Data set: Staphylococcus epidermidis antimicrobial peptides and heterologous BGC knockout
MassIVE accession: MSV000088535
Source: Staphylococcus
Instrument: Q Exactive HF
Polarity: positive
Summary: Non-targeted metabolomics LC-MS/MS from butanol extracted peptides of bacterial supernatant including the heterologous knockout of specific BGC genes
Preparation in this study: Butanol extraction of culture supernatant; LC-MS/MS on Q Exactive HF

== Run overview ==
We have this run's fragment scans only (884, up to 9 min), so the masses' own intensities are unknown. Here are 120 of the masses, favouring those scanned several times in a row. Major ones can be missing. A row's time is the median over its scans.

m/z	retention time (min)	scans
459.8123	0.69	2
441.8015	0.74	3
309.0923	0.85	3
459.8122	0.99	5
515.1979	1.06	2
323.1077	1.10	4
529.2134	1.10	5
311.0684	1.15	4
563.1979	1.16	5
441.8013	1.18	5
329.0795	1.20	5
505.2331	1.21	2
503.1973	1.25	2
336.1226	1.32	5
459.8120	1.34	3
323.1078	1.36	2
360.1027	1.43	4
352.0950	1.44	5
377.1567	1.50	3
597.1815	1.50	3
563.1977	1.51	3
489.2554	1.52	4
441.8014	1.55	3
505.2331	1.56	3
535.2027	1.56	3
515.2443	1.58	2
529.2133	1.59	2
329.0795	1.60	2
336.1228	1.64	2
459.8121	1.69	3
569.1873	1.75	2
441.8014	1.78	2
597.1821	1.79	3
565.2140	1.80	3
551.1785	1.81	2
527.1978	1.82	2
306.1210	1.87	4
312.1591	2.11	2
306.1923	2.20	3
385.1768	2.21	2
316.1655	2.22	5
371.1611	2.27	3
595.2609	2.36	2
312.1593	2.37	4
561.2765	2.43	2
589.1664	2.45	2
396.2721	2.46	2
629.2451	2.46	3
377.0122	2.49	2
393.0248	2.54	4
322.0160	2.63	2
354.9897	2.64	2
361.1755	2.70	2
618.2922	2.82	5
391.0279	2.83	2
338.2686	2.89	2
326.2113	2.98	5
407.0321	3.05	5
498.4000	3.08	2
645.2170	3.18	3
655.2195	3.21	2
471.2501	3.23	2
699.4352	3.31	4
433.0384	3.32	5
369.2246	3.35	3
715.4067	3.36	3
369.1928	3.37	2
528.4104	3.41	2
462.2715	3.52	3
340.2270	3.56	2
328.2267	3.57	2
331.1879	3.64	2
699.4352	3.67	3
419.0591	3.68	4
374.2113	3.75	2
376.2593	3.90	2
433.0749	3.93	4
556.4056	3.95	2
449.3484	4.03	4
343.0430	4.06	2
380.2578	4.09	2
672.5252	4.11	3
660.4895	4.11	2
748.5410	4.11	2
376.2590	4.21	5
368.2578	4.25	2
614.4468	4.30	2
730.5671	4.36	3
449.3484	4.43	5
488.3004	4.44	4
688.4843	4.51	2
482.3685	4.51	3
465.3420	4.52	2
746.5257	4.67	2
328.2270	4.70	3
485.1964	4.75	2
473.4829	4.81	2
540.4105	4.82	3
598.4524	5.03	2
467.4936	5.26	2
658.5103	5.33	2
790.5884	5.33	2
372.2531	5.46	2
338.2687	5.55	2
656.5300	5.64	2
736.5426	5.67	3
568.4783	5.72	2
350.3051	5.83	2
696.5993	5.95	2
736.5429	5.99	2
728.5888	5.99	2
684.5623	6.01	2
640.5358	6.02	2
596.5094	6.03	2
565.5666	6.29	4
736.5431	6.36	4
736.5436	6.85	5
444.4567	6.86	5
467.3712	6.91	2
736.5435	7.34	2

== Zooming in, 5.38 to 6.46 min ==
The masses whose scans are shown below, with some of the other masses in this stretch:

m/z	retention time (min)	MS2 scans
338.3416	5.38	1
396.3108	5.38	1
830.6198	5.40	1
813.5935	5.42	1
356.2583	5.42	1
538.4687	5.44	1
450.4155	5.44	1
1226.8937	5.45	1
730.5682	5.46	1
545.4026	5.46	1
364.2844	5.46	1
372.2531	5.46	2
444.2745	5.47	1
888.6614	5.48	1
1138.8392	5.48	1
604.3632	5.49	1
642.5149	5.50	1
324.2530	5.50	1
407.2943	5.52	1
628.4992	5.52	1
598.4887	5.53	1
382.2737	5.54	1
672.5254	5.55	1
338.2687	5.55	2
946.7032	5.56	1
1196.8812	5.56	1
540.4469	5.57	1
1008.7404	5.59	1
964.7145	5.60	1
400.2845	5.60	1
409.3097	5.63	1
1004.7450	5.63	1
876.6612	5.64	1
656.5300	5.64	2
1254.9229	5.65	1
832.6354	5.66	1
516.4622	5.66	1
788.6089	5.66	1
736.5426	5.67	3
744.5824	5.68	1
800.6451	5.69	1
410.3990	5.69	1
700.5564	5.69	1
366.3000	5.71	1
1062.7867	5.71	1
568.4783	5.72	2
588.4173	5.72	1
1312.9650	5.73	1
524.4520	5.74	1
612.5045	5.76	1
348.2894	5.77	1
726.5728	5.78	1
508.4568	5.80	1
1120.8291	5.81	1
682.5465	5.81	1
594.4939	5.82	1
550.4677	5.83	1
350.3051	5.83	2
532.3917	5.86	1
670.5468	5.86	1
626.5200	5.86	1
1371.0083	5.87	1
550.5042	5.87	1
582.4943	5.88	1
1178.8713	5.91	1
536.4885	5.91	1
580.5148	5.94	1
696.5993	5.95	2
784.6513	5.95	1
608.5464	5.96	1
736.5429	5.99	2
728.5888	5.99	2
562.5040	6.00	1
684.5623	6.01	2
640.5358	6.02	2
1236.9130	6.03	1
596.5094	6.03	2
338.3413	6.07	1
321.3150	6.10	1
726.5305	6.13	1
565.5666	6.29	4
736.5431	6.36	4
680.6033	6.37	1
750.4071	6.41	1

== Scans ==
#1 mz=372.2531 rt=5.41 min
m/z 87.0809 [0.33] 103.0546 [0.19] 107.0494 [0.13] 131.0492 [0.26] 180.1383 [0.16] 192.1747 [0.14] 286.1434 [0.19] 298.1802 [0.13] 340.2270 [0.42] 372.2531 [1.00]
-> Likely formula C23H33NO3 ([M+H]+, ion C23H34NO3+). (p = 0.87).
Fragment ions:
- 372.2531 precursor
- 298.1802 C19H24NO2+
- 192.1747 C13H22N+
- 180.1383 C11H18NO+
- 131.0492 C9H7O+
- 107.0494 C7H7O+
- 103.0546 C8H7+
- 87.0809 C5H11O+

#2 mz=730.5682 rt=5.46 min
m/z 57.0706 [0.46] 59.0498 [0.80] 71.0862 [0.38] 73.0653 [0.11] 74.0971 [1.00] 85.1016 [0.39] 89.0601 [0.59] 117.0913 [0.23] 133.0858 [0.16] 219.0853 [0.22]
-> Ion formula probably C37H80NO12+. (p = 0.74).
Fragment ions:
- 133.0858 C6H13O3+
- 117.0913 C6H13O2+
- 89.0601 C4H9O2+
- 85.1016 C6H13+
- 73.0653 C4H9O+
- 71.0862 C5H11+
- 59.0498 C3H7O+
- 57.0706 C4H9+

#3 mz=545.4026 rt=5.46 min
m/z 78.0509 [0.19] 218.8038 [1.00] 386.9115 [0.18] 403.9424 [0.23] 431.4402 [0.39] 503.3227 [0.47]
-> Ion formula probably C28H58NaO8+. Another ion of the same compound would help confirm this.

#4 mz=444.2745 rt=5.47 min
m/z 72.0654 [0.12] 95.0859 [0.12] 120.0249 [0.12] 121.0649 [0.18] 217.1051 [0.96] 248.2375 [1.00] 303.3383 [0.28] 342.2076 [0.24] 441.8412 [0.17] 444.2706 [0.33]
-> By mass alone: 121.0649 C8H9O+, 95.0859 C7H11+. No confident formula. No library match.

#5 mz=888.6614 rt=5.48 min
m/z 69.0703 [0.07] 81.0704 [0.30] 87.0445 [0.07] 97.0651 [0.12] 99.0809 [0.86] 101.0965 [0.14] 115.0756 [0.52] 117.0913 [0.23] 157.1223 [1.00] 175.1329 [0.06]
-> By mass alone: 157.1223 C9H17O2+, 117.0913 C6H13O2+, 115.0756 C6H11O2+, 101.0965 C6H13O+, 99.0809 C6H11O+, 97.0651 C6H9O+, 87.0445 C4H7O2+, 81.0704 C6H9+, 69.0703 C5H9+. No confident formula. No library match.

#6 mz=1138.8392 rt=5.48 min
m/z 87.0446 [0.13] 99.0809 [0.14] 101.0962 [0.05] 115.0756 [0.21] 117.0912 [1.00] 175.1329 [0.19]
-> [M+NH4]+ of C57H116O20; best candidate, uncertain: CC(O)COC(C)COC(C)COC(C)COC(C)COC(C)COC(C)COC(C)COC(C)COC(C)COC(C)COC(C)COC(C)COC(C)COC(C)COC(C)COC(C)COC(C)COC(C)CO. (p = 0.61).
Fragment ions:
- 175.1329 C9H19O3+
- 117.0912 C6H13O2+
- 115.0756 C6H11O2+
- 101.0962 C6H13O+
- 99.0809 C6H11O+
- 87.0446 C4H7O2+
Structure candidates for C57H116O20 [M+NH4]+, most likely first:
- CC(O)COC(C)COC(C)COC(C)COC(C)COC(C)COC(C)COC(C)COC(C)COC(C)COC(C)COC(C)COC(C)COC(C)COC(C)COC(C)COC(C)COC(C)COC(C)CO (0.61)
- not listed (0.39)

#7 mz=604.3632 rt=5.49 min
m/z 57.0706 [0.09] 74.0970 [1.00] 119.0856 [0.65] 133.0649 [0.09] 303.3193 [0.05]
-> Ranked ion formulas (unconfirmed): C37H50NO6+, score 0.65. Under C37H50NO6+: peaks explained: 133.0649 C9H9O+, 119.0856 C9H11+, 74.0970 C4H12N+, 57.0706 C4H9+. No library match.

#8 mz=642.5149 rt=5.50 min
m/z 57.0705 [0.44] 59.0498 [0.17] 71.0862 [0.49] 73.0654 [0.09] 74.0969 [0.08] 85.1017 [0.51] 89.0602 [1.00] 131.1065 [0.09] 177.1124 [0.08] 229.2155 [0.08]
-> Likely formula C33H68O10 ([M+NH4]+, ion C33H72NO10+). (p = 0.97). Class: Organooxygen compounds.
Fragment ions:
- 177.1124 C8H17O4+
- 131.1065 C7H15O2+
- 89.0602 C4H9O2+
- 85.1017 C6H13+
- 73.0654 C4H9O+
- 71.0862 C5H11+
- 59.0498 C3H7O+
- 57.0705 C4H9+
Structure candidates for C33H68O10 [M+NH4]+, most likely first:
- CCCCCCCCCCCCOCC(C)OCC(C)OCC(C)OCCOCCOCCOCCOCCOCCO (0.15)
- CCCCCCCCCCCCCOCC(C)OCC(C)OCCOCCOCCOCCOCCOCCOCCO (0.06)
- not listed (0.79)

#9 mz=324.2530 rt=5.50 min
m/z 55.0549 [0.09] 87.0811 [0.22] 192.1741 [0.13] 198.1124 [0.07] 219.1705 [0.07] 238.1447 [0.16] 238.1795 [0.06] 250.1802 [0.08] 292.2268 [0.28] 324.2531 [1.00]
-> The ion is C19H34NO3+. (p = 1.00).
Fragment ions:
- 324.2531 precursor
- 250.1802 C15H24NO2+
- 238.1447 C13H20NO3+
- 198.1124 C10H16NO3+
- 87.0811 C5H11O+
- 55.0549 C4H7+

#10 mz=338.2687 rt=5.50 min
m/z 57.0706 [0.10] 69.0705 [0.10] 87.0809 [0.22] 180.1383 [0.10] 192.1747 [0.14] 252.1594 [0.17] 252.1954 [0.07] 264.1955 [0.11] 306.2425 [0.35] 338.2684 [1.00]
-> The ion is C20H36NO3+. (p = 1.00).
Fragment ions:
- 338.2684 precursor
- 264.1955 C16H26NO2+
- 252.1594 C14H22NO3+
- 192.1747 C13H22N+
- 180.1383 C11H18NO+
- 87.0809 C5H11O+
- 69.0705 C5H9+
- 57.0706 C4H9+

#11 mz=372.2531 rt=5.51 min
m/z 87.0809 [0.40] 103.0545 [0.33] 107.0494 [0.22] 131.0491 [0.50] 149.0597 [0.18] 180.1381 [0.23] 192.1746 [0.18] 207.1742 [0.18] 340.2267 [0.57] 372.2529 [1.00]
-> Likely formula C23H33NO3 ([M+H]+, ion C23H34NO3+). (p = 0.87).
Fragment ions:
- 372.2529 precursor
- 207.1742 C14H23O+
- 192.1746 C13H22N+
- 180.1381 C11H18NO+
- 149.0597 C9H9O2+
- 131.0491 C9H7O+
- 107.0494 C7H7O+
- 103.0545 C8H7+
- 87.0809 C5H11O+

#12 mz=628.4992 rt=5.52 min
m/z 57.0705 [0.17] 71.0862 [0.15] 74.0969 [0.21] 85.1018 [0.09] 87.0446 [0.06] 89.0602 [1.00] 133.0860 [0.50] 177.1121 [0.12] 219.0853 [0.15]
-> Ion formula probably C32H70NO10+. (p = 0.88).
Fragment ions:
- 177.1121 C8H17O4+
- 133.0860 C6H13O3+
- 89.0602 C4H9O2+
- 87.0446 C4H7O2+
- 85.1018 C6H13+
- 71.0862 C5H11+
- 57.0705 C4H9+

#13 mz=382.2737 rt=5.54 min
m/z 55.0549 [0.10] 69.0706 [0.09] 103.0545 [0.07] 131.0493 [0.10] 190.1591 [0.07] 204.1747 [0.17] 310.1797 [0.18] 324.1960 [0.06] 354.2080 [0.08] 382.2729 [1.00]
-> The ion is C25H36NO2+. (p = 0.98).
Fragment ions:
- 382.2729 precursor
- 324.1960 C21H26NO2+
- 204.1747 C14H22N+
- 190.1591 C13H20N+
- 131.0493 C9H7O+
- 103.0545 C8H7+
- 69.0706 C5H9+
- 55.0549 C4H7+

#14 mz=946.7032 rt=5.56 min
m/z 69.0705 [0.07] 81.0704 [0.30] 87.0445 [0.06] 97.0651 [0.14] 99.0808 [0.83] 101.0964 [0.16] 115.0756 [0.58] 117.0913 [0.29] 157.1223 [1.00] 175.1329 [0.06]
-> Ion formula probably C48H100NO16+. (p = 0.57).
Fragment ions:
- 175.1329 C9H19O3+
- 157.1223 C9H17O2+
- 117.0913 C6H13O2+
- 115.0756 C6H11O2+
- 101.0964 C6H13O+
- 99.0808 C6H11O+
- 97.0651 C6H9O+
- 87.0445 C4H7O2+
- 81.0704 C6H9+
- 69.0705 C5H9+
Structure candidates for C48H96O16 [M+NH4]+, most likely first:
- C=CCOCC(C)OCC(C)OCC(C)OCC(C)OCC(C)OCC(C)OCC(C)OCC(C)OCC(C)OCC(C)OCC(C)OCC(C)OCC(C)OCC(C)OCC(C)O (in silico) (0.10)
- C=CCOC(C)COC(C)COC(C)COC(C)COC(C)COC(C)COC(C)COC(C)COC(C)COC(C)COC(C)COC(C)COC(C)COC(C)COC(C)CO (in silico) (0.04)
- not listed (0.86)

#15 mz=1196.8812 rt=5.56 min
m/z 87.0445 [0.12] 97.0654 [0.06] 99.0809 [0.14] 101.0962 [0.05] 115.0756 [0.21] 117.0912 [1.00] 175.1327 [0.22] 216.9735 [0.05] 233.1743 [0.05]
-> [M+NH4]+ of C60H122O21; best candidate, uncertain: CC(O)COC(C)COC(C)COC(C)COC(C)COC(C)COC(C)COC(C)COC(C)COC(C)COC(C)COC(C)COC(C)COC(C)COC(C)COC(C)COC(C)COC(C)COC(C)COC(C)CO. (p = 0.65).
Fragment ions:
- 175.1327 C9H19O3+
- 117.0912 C6H13O2+
- 115.0756 C6H11O2+
- 101.0962 C6H13O+
- 99.0809 C6H11O+
- 97.0654 C6H9O+
- 87.0445 C4H7O2+
Structure candidates for C60H122O21 [M+NH4]+, most likely first:
- CC(O)COC(C)COC(C)COC(C)COC(C)COC(C)COC(C)COC(C)COC(C)COC(C)COC(C)COC(C)COC(C)COC(C)COC(C)COC(C)COC(C)COC(C)COC(C)COC(C)CO (0.65)
- not listed (0.35)

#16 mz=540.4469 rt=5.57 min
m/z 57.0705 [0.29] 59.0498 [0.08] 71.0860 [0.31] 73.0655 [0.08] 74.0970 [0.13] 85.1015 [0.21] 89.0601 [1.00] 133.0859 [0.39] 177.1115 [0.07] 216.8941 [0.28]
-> [M+NH4]+ of C28H58O8; a weak lead is CCCCCCCCCCCCCCOCCOCCOCCOCCOCCOCCOCCO or something close to it. (p = 0.52).
Fragment ions:
- 85.1015 C6H13+
- 73.0655 C4H9O+
- 71.0860 C5H11+
- 59.0498 C3H7O+
- 57.0705 C4H9+
Structure candidates for C28H58O8 [M+NH4]+, most likely first:
- CCCCCCCCCCCCCCOCCOCCOCCOCCOCCOCCOCCO (0.29)
- CCCCCCCCCCCCOCC(C)OCC(C)OCCOCCOCCOCCOCCO (0.17)
- CCCCCCCCCCCCCOCC(C)OCCOCCOCCOCCOCCOCCO (0.10)
- not listed (0.44)

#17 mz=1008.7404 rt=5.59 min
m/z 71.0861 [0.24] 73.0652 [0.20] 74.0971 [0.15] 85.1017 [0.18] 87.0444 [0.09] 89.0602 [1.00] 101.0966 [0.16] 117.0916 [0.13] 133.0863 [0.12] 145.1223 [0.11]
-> [M+NH4]+ of C50H102O18; a weak lead is CCCCCCCCCCCCCCCCOCCOCCOCCOCCOCCOCCOCCOCCOCCOCCOCCOCCOCCOCCOCCOCCOCCO or something close to it. (p = 0.52).
Fragment ions:
- 145.1223 C8H17O2+
- 133.0863 C6H13O3+
- 117.0916 C6H13O2+
- 101.0966 C6H13O+
- 89.0602 C4H9O2+
- 87.0444 C4H7O2+
- 85.1017 C6H13+
- 73.0652 C4H9O+
- 71.0861 C5H11+
Structure candidates for C50H102O18 [M+NH4]+, most likely first:
- CCCCCCCCCCCCCCCCOCCOCCOCCOCCOCCOCCOCCOCCOCCOCCOCCOCCOCCOCCOCCOCCOCCO (0.40)
- CCCCCCCCCCCCOCCOCCOCCOCCOCCOCCOCCOCCOCCOCCOCCOCCOCCOCCOCCOCCOCCOCCCC (in silico) (0.03)
- not listed (0.57)

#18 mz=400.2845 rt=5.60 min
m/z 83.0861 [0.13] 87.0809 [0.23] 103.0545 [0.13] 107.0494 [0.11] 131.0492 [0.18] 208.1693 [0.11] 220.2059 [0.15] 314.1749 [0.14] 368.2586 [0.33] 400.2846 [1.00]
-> Likely formula C25H37NO3 ([M+H]+, ion C25H38NO3+). (p = 0.89).
Fragment ions:
- 400.2846 precursor
- 368.2586 C24H34NO2+
- 220.2059 C15H26N+
- 208.1693 C13H22NO+
- 131.0492 C9H7O+
- 107.0494 C7H7O+
- 103.0545 C8H7+
- 87.0809 C5H11O+
- 83.0861 C6H11+

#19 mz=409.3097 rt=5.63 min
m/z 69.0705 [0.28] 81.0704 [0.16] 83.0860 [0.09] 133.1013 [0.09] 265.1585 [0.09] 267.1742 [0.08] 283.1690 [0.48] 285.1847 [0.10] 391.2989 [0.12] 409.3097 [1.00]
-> The ion is C28H41O2+. (p = 1.00). Class: Steroids and steroid derivatives.
Fragment ions:
- 409.3097 precursor
- 267.1742 C19H23O+
- 265.1585 C19H21O+
- 133.1013 C10H13+
- 83.0860 C6H11+
- 81.0704 C6H9+
- 69.0705 C5H9+

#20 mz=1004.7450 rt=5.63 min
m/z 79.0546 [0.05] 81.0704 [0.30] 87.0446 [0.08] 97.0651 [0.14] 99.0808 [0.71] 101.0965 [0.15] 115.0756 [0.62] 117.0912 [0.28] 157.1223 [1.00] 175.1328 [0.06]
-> By mass alone: 157.1223 C9H17O2+, 117.0912 C6H13O2+, 115.0756 C6H11O2+, 101.0965 C6H13O+, 99.0808 C6H11O+, 97.0651 C6H9O+, 87.0446 C4H7O2+, 81.0704 C6H9+, 79.0546 C6H7+. No confident formula. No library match.

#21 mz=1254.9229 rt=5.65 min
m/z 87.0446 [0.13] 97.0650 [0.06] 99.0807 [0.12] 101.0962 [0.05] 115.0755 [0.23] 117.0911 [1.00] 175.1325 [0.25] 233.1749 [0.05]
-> [M+NH4]+ of C63H128O22, probably CC(O)COC(C)COC(C)COC(C)COC(C)COC(C)COC(C)COC(C)COC(C)COC(C)COC(C)COC(C)COC(C)COC(C)COC(C)COC(C)COC(C)COC(C)COC(C)COC(C)COC(C)CO. (p = 0.77).
Fragment ions:
- 233.1749 C12H25O4+
- 175.1325 C9H19O3+
- 117.0911 C6H13O2+
- 115.0755 C6H11O2+
- 101.0962 C6H13O+
- 99.0807 C6H11O+
- 97.0650 C6H9O+
- 87.0446 C4H7O2+
Structure candidates for C63H128O22 [M+NH4]+, most likely first:
- CC(O)COC(C)COC(C)COC(C)COC(C)COC(C)COC(C)COC(C)COC(C)COC(C)COC(C)COC(C)COC(C)COC(C)COC(C)COC(C)COC(C)COC(C)COC(C)COC(C)COC(C)CO (0.77)
- not listed (0.23)

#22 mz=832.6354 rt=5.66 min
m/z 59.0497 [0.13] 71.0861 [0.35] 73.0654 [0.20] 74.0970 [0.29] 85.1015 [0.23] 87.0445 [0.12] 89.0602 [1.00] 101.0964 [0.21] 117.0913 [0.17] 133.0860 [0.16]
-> Ion formula probably C42H90NO14+. (p = 0.86).
Fragment ions:
- 133.0860 C6H13O3+
- 117.0913 C6H13O2+
- 101.0964 C6H13O+
- 89.0602 C4H9O2+
- 87.0445 C4H7O2+
- 85.1015 C6H13+
- 73.0654 C4H9O+
- 71.0861 C5H11+
- 59.0497 C3H7O+

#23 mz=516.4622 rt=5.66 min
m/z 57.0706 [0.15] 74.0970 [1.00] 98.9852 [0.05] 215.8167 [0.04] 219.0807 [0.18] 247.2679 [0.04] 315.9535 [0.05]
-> Ion formula probably C30H62NO5+. (p = 0.65).
Fragment ions:
- 74.0970 C4H12N+
- 57.0706 C4H9+
Structure candidates, most likely first:
- tridecyl 2-(2-oxo-2-tridecoxyethoxy)acetate, CCCCCCCCCCCCCOC(=O)COCC(=O)OCCCCCCCCCCCCC as [M+NH4]+ (0.10)
- CC(C)(C)NC1C(OC(C)(C)C)C(OC(C)(C)C)C(OC(C)(C)C)C(OC(C)(C)C)C1OC(C)(C)C as [M+H]+ (0.03)
- not listed (0.87)

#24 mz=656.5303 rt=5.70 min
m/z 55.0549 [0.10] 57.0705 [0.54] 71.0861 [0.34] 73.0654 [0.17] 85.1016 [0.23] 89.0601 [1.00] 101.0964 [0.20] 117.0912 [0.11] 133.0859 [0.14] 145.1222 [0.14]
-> [M+NH4]+ of C34H70O10; probably CCCCCCCCCCCCCCCCOCCOCCOCCOCCOCCOCCOCCOCCOCCO or a near isomer. (p = 0.70).
Fragment ions:
- 145.1222 C8H17O2+
- 117.0912 C6H13O2+
- 101.0964 C6H13O+
- 85.1016 C6H13+
- 73.0654 C4H9O+
- 71.0861 C5H11+
- 57.0705 C4H9+
- 55.0549 C4H7+

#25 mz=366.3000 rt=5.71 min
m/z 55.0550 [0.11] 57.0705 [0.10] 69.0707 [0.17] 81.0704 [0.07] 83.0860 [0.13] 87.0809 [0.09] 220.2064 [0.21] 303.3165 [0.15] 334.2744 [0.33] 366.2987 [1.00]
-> Mass differences fit CH4O to 334.2744. By mass alone: 87.0809 C5H11O+, 83.0860 C6H11+, 81.0704 C6H9+, 57.0705 C4H9+. No confident formula. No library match.

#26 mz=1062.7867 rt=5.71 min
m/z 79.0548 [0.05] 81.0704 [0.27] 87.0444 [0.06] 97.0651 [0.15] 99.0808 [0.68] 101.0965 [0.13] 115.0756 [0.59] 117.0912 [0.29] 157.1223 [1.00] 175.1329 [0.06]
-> By mass alone: 157.1223 C9H17O2+, 117.0912 C6H13O2+, 115.0756 C6H11O2+, 101.0965 C6H13O+, 99.0808 C6H11O+, 97.0651 C6H9O+, 87.0444 C4H7O2+, 81.0704 C6H9+, 79.0548 C6H7+. No confident formula. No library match.

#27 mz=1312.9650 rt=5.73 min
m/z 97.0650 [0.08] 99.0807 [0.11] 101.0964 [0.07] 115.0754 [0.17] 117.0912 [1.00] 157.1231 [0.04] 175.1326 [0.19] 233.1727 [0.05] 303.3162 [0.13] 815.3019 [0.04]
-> Likely formula C66H134O23 ([M+NH4]+, ion C66H138NO23+). (p = 0.78).
Fragment ions:
- 175.1326 C9H19O3+
- 157.1231 C9H17O2+
- 117.0912 C6H13O2+
- 115.0754 C6H11O2+
- 101.0964 C6H13O+
- 99.0807 C6H11O+
- 97.0650 C6H9O+
Structure candidates for C66H134O23 [M+NH4]+, most likely first:
- CC(O)COC(C)COC(C)COC(C)COC(C)COC(C)COC(C)COC(C)COC(C)COC(C)COC(C)COC(C)COC(C)COC(C)COC(C)COC(C)COC(C)COC(C)COC(C)COC(C)COC(C)COC(C)CO (0.46)
- CCCCOCCOCCOCCOCCOCC(C)OCC(C)OCC(C)OCC(C)OCC(C)OCC(C)OCC(C)OCC(C)OCC(C)OCC(C)OCC(C)OCC(C)OCC(C)OCC(C)OCC(C)OCC(C)OCC(C)OCC(C)O (0.03)
- not listed (0.51)

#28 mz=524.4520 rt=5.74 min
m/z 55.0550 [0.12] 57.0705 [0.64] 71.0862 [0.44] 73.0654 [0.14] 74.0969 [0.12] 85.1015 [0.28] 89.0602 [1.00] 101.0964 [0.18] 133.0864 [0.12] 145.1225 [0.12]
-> [M+NH4]+ of C28H58O7; a weak lead is CCCCCCCCCCCCOCCOCCOCCOCCOCCOCCOCCCC or something close to it. (p = 0.68). Class: Organooxygen compounds.
Fragment ions:
- 145.1225 C8H17O2+
- 101.0964 C6H13O+
- 85.1015 C6H13+
- 73.0654 C4H9O+
- 71.0862 C5H11+
- 57.0705 C4H9+
- 55.0550 C4H7+

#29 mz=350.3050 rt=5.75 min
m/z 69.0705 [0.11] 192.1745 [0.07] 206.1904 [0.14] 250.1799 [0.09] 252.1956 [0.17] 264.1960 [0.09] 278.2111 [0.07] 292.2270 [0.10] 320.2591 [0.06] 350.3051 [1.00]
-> Likely formula C22H39NO2 ([M+H]+, ion C22H40NO2+). (p = 0.84).
Fragment ions:
- 350.3051 precursor
- 320.2591 C20H34NO2+
- 292.2270 C18H30NO2+
- 264.1960 C16H26NO2+
- 252.1956 C15H26NO2+
- 250.1799 C15H24NO2+
- 206.1904 C14H24N+
- 192.1745 C13H22N+
- 69.0705 C5H9+

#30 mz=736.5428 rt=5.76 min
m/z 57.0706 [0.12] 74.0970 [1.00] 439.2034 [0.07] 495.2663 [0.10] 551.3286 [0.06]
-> By mass alone: 74.0970 C4H12N+. Ranked ion formulas (unconfirmed): C46H75NO4P+, score 0.18. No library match.

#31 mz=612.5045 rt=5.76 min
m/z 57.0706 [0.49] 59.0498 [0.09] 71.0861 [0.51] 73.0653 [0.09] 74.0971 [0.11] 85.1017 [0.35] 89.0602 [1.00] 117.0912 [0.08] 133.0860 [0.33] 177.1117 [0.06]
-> [M+NH4]+ of C32H66O9; a weak lead is CCCCCCCCCCCCOCCOCCOCCOCCOCCOCCOCCOCCOCCCC or something close to it. (p = 0.66).
Fragment ions:
- 117.0912 C6H13O2+
- 85.1017 C6H13+
- 73.0653 C4H9O+
- 71.0861 C5H11+
- 59.0498 C3H7O+
- 57.0706 C4H9+

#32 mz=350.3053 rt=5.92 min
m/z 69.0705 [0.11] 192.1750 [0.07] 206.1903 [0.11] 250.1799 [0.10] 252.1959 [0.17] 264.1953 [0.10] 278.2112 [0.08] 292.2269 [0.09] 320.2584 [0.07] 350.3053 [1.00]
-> Likely formula C22H39NO2 ([M+H]+, ion C22H40NO2+). (p = 0.84).
Fragment ions:
- 350.3053 precursor
- 320.2584 C20H34NO2+
- 292.2269 C18H30NO2+
- 252.1959 C15H26NO2+
- 250.1799 C15H24NO2+
- 206.1903 C14H24N+
- 192.1750 C13H22N+
- 69.0705 C5H9+

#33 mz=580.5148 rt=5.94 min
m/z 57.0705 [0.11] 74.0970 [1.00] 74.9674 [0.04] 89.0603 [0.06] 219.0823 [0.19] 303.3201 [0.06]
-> By mass alone: 89.0603 C4H9O2+, 74.0970 C4H12N+. No confident formula. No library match.

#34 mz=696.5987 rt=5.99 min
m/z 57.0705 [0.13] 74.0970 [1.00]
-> By mass alone: 74.0970 C4H12N+, 57.0705 C4H9+. No confident formula. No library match.

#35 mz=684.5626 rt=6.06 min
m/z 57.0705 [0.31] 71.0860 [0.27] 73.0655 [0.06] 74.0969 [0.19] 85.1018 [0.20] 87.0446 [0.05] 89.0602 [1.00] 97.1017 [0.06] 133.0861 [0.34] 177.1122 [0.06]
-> [M+NH4]+ of C36H74O10; a weak lead is CCCCCCCCCCCCCCCCCCOCCOCCOCCOCCOCCOCCOCCOCCOCCO or something close to it. (p = 0.54). Class: Organooxygen compounds.
Fragment ions:
- 97.1017 C7H13+
- 87.0446 C4H7O2+
- 85.1018 C6H13+
- 73.0655 C4H9O+
- 71.0860 C5H11+
- 57.0705 C4H9+

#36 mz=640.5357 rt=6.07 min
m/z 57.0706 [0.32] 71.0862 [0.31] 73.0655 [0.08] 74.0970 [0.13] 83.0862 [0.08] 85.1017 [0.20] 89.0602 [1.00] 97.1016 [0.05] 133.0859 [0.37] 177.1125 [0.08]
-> [M+NH4]+ of C34H70O9; a weak lead is CCCCCCCCCCCCCCCCCCOCCOCCOCCOCCOCCOCCOCCOCCO or something close to it. (p = 0.62).
Fragment ions:
- 97.1016 C7H13+
- 85.1017 C6H13+
- 83.0862 C6H11+
- 73.0655 C4H9O+
- 71.0862 C5H11+
- 57.0706 C4H9+

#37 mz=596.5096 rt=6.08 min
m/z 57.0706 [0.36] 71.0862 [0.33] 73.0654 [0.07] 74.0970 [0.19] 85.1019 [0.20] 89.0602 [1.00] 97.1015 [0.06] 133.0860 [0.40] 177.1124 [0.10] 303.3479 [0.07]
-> Likely formula C32H66O8 ([M+NH4]+, ion C32H70NO8+). (p = 0.85).
Fragment ions:
- 97.1015 C7H13+
- 85.1019 C6H13+
- 73.0654 C4H9O+
- 71.0862 C5H11+
- 57.0706 C4H9+
Structure candidates for C32H66O8 [M+NH4]+, most likely first:
- CCCCCCCCCCCCCCCCCCOCCOCCOCCOCCOCCOCCOCCO (0.49)
- not listed (0.51)

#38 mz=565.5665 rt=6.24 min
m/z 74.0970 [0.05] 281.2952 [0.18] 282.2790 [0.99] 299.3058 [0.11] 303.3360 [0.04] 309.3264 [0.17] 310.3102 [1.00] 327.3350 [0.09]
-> The ion is C36H73N2O2+. (p = 1.00).
Fragment ions:
- 309.3264 C20H41N2+
- 299.3058 C18H39N2O+
- 282.2790 C18H36NO+
- 281.2952 C18H37N2+
- 74.0970 C4H12N+

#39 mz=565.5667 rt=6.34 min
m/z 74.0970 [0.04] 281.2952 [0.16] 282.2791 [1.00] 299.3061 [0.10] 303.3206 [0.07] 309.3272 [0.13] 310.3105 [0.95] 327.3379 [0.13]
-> [M+H]+ of C36H72N2O2; probably N-[2-(hexadecanoylamino)ethyl]octadecanamide, CCCCCCCCCCCCCCCCCC(=O)NCCNC(=O)CCCCCCCCCCCCCCC or a near isomer. (p = 0.73). Class: Fatty Acyls.
Fragment ions:
- 327.3379 C20H43N2O+
- 310.3105 C20H40NO+
- 309.3272 C20H41N2+
- 299.3061 C18H39N2O+
- 282.2791 C18H36NO+
- 281.2952 C18H37N2+
- 74.0970 C4H12N+

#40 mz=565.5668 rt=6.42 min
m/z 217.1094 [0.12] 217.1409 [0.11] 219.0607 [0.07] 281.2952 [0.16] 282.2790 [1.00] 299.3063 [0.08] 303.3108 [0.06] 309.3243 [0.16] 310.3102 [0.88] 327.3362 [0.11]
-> [M+H]+ of C36H72N2O2; probably N-[2-(hexadecanoylamino)ethyl]octadecanamide, CCCCCCCCCCCCCCCCCC(=O)NCCNC(=O)CCCCCCCCCCCCCCC or a near isomer.

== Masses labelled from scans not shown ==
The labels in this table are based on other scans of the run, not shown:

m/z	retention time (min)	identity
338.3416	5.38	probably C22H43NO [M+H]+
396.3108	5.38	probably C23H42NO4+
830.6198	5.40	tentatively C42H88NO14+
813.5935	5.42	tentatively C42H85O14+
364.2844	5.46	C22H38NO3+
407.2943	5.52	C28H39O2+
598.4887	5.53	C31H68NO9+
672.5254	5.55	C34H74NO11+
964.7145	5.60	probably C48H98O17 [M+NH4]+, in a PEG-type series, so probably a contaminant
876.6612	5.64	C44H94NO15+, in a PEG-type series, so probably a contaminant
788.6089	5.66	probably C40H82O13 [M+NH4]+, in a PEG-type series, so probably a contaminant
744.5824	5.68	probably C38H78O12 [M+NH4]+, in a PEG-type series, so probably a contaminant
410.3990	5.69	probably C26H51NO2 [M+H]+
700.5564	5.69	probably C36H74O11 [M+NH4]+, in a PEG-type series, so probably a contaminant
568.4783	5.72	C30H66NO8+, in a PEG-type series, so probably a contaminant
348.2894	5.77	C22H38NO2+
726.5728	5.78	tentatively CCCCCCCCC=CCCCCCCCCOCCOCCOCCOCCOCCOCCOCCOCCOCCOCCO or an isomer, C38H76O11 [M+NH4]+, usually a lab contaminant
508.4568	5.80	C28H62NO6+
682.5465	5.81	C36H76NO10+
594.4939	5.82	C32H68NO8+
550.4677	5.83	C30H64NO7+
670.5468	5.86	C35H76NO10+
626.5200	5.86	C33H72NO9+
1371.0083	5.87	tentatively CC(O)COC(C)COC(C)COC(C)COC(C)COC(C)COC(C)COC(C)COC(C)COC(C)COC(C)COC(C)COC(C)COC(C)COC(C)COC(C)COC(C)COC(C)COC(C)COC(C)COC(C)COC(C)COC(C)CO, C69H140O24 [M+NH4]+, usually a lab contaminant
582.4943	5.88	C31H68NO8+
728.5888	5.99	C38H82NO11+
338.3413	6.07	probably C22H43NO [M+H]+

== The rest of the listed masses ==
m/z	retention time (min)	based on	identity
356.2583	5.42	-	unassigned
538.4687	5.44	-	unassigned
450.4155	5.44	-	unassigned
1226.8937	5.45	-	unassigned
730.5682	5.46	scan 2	tentatively C37H80NO12+
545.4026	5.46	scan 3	tentatively C28H58NaO8+
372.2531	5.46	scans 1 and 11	probably C23H33NO3 [M+H]+
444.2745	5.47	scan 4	unassigned
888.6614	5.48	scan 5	unassigned
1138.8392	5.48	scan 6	tentatively CC(O)COC(C)COC(C)COC(C)COC(C)COC(C)COC(C)COC(C)COC(C)COC(C)COC(C)COC(C)COC(C)COC(C)COC(C)COC(C)COC(C)COC(C)COC(C)CO, C57H116O20 [M+NH4]+, usually a lab contaminant
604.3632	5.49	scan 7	unassigned
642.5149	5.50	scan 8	probably C33H68O10 [M+NH4]+
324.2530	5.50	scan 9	C19H34NO3+
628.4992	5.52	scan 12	tentatively C32H70NO10+
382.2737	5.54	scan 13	C25H36NO2+
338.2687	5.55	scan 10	C20H36NO3+
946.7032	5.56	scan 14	tentatively C48H100NO16+
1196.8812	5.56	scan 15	tentatively CC(O)COC(C)COC(C)COC(C)COC(C)COC(C)COC(C)COC(C)COC(C)COC(C)COC(C)COC(C)COC(C)COC(C)COC(C)COC(C)COC(C)COC(C)COC(C)COC(C)CO, C60H122O21 [M+NH4]+, usually a lab contaminant
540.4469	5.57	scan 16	tentatively CCCCCCCCCCCCCCOCCOCCOCCOCCOCCOCCOCCO or an isomer, C28H58O8 [M+NH4]+, usually a lab contaminant
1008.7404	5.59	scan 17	tentatively CCCCCCCCCCCCCCCCOCCOCCOCCOCCOCCOCCOCCOCCOCCOCCOCCOCCOCCOCCOCCOCCOCCO or an isomer, C50H102O18 [M+NH4]+, usually a lab contaminant
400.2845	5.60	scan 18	probably C25H37NO3 [M+H]+
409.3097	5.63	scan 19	C28H41O2+
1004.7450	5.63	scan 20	unassigned
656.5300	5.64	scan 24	likely CCCCCCCCCCCCCCCCOCCOCCOCCOCCOCCOCCOCCOCCOCCO or an isomer, C34H70O10 [M+NH4]+, usually a lab contaminant
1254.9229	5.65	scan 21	likely CC(O)COC(C)COC(C)COC(C)COC(C)COC(C)COC(C)COC(C)COC(C)COC(C)COC(C)COC(C)COC(C)COC(C)COC(C)COC(C)COC(C)COC(C)COC(C)COC(C)COC(C)CO, C63H128O22 [M+NH4]+, usually a lab contaminant
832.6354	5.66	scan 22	tentatively C42H90NO14+, in a PEG-type series, so probably a contaminant
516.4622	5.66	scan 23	tentatively C30H62NO5+
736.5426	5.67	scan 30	unassigned
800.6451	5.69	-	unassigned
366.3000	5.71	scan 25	unassigned
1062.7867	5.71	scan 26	unassigned
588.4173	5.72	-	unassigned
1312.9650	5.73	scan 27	probably C66H134O23 [M+NH4]+
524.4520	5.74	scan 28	tentatively CCCCCCCCCCCCOCCOCCOCCOCCOCCOCCOCCCC or an isomer, C28H58O7 [M+NH4]+, usually a lab contaminant
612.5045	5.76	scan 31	tentatively CCCCCCCCCCCCOCCOCCOCCOCCOCCOCCOCCOCCOCCCC or an isomer, C32H66O9 [M+NH4]+, usually a lab contaminant
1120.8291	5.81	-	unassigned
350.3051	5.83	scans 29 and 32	probably C22H39NO2 [M+H]+
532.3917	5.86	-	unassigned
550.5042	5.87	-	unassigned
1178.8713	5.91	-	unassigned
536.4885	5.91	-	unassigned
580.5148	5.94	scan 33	unassigned
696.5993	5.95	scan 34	unassigned
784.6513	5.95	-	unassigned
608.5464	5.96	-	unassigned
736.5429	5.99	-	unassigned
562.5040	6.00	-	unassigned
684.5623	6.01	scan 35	tentatively CCCCCCCCCCCCCCCCCCOCCOCCOCCOCCOCCOCCOCCOCCOCCO or an isomer, C36H74O10 [M+NH4]+, usually a lab contaminant
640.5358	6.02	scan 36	tentatively CCCCCCCCCCCCCCCCCCOCCOCCOCCOCCOCCOCCOCCOCCO or an isomer, C34H70O9 [M+NH4]+, usually a lab contaminant
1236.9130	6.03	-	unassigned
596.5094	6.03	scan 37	probably C32H66O8 [M+NH4]+
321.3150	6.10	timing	probably [M+H-NH3]+ of the molecule that gives 338.3413 (C22H43NO)
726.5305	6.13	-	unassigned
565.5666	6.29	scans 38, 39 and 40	likely N-[2-(hexadecanoylamino)ethyl]octadecanamide or an isomer, C36H72N2O2 [M+H]+, usually a lab contaminant
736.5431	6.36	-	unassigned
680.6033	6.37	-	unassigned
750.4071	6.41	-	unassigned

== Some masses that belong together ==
- At 6.07 min, 2 masses probably come from one molecule, C22H43NO: 338.3413 [M+H]+ and 321.3150 [M+H-NH3]+.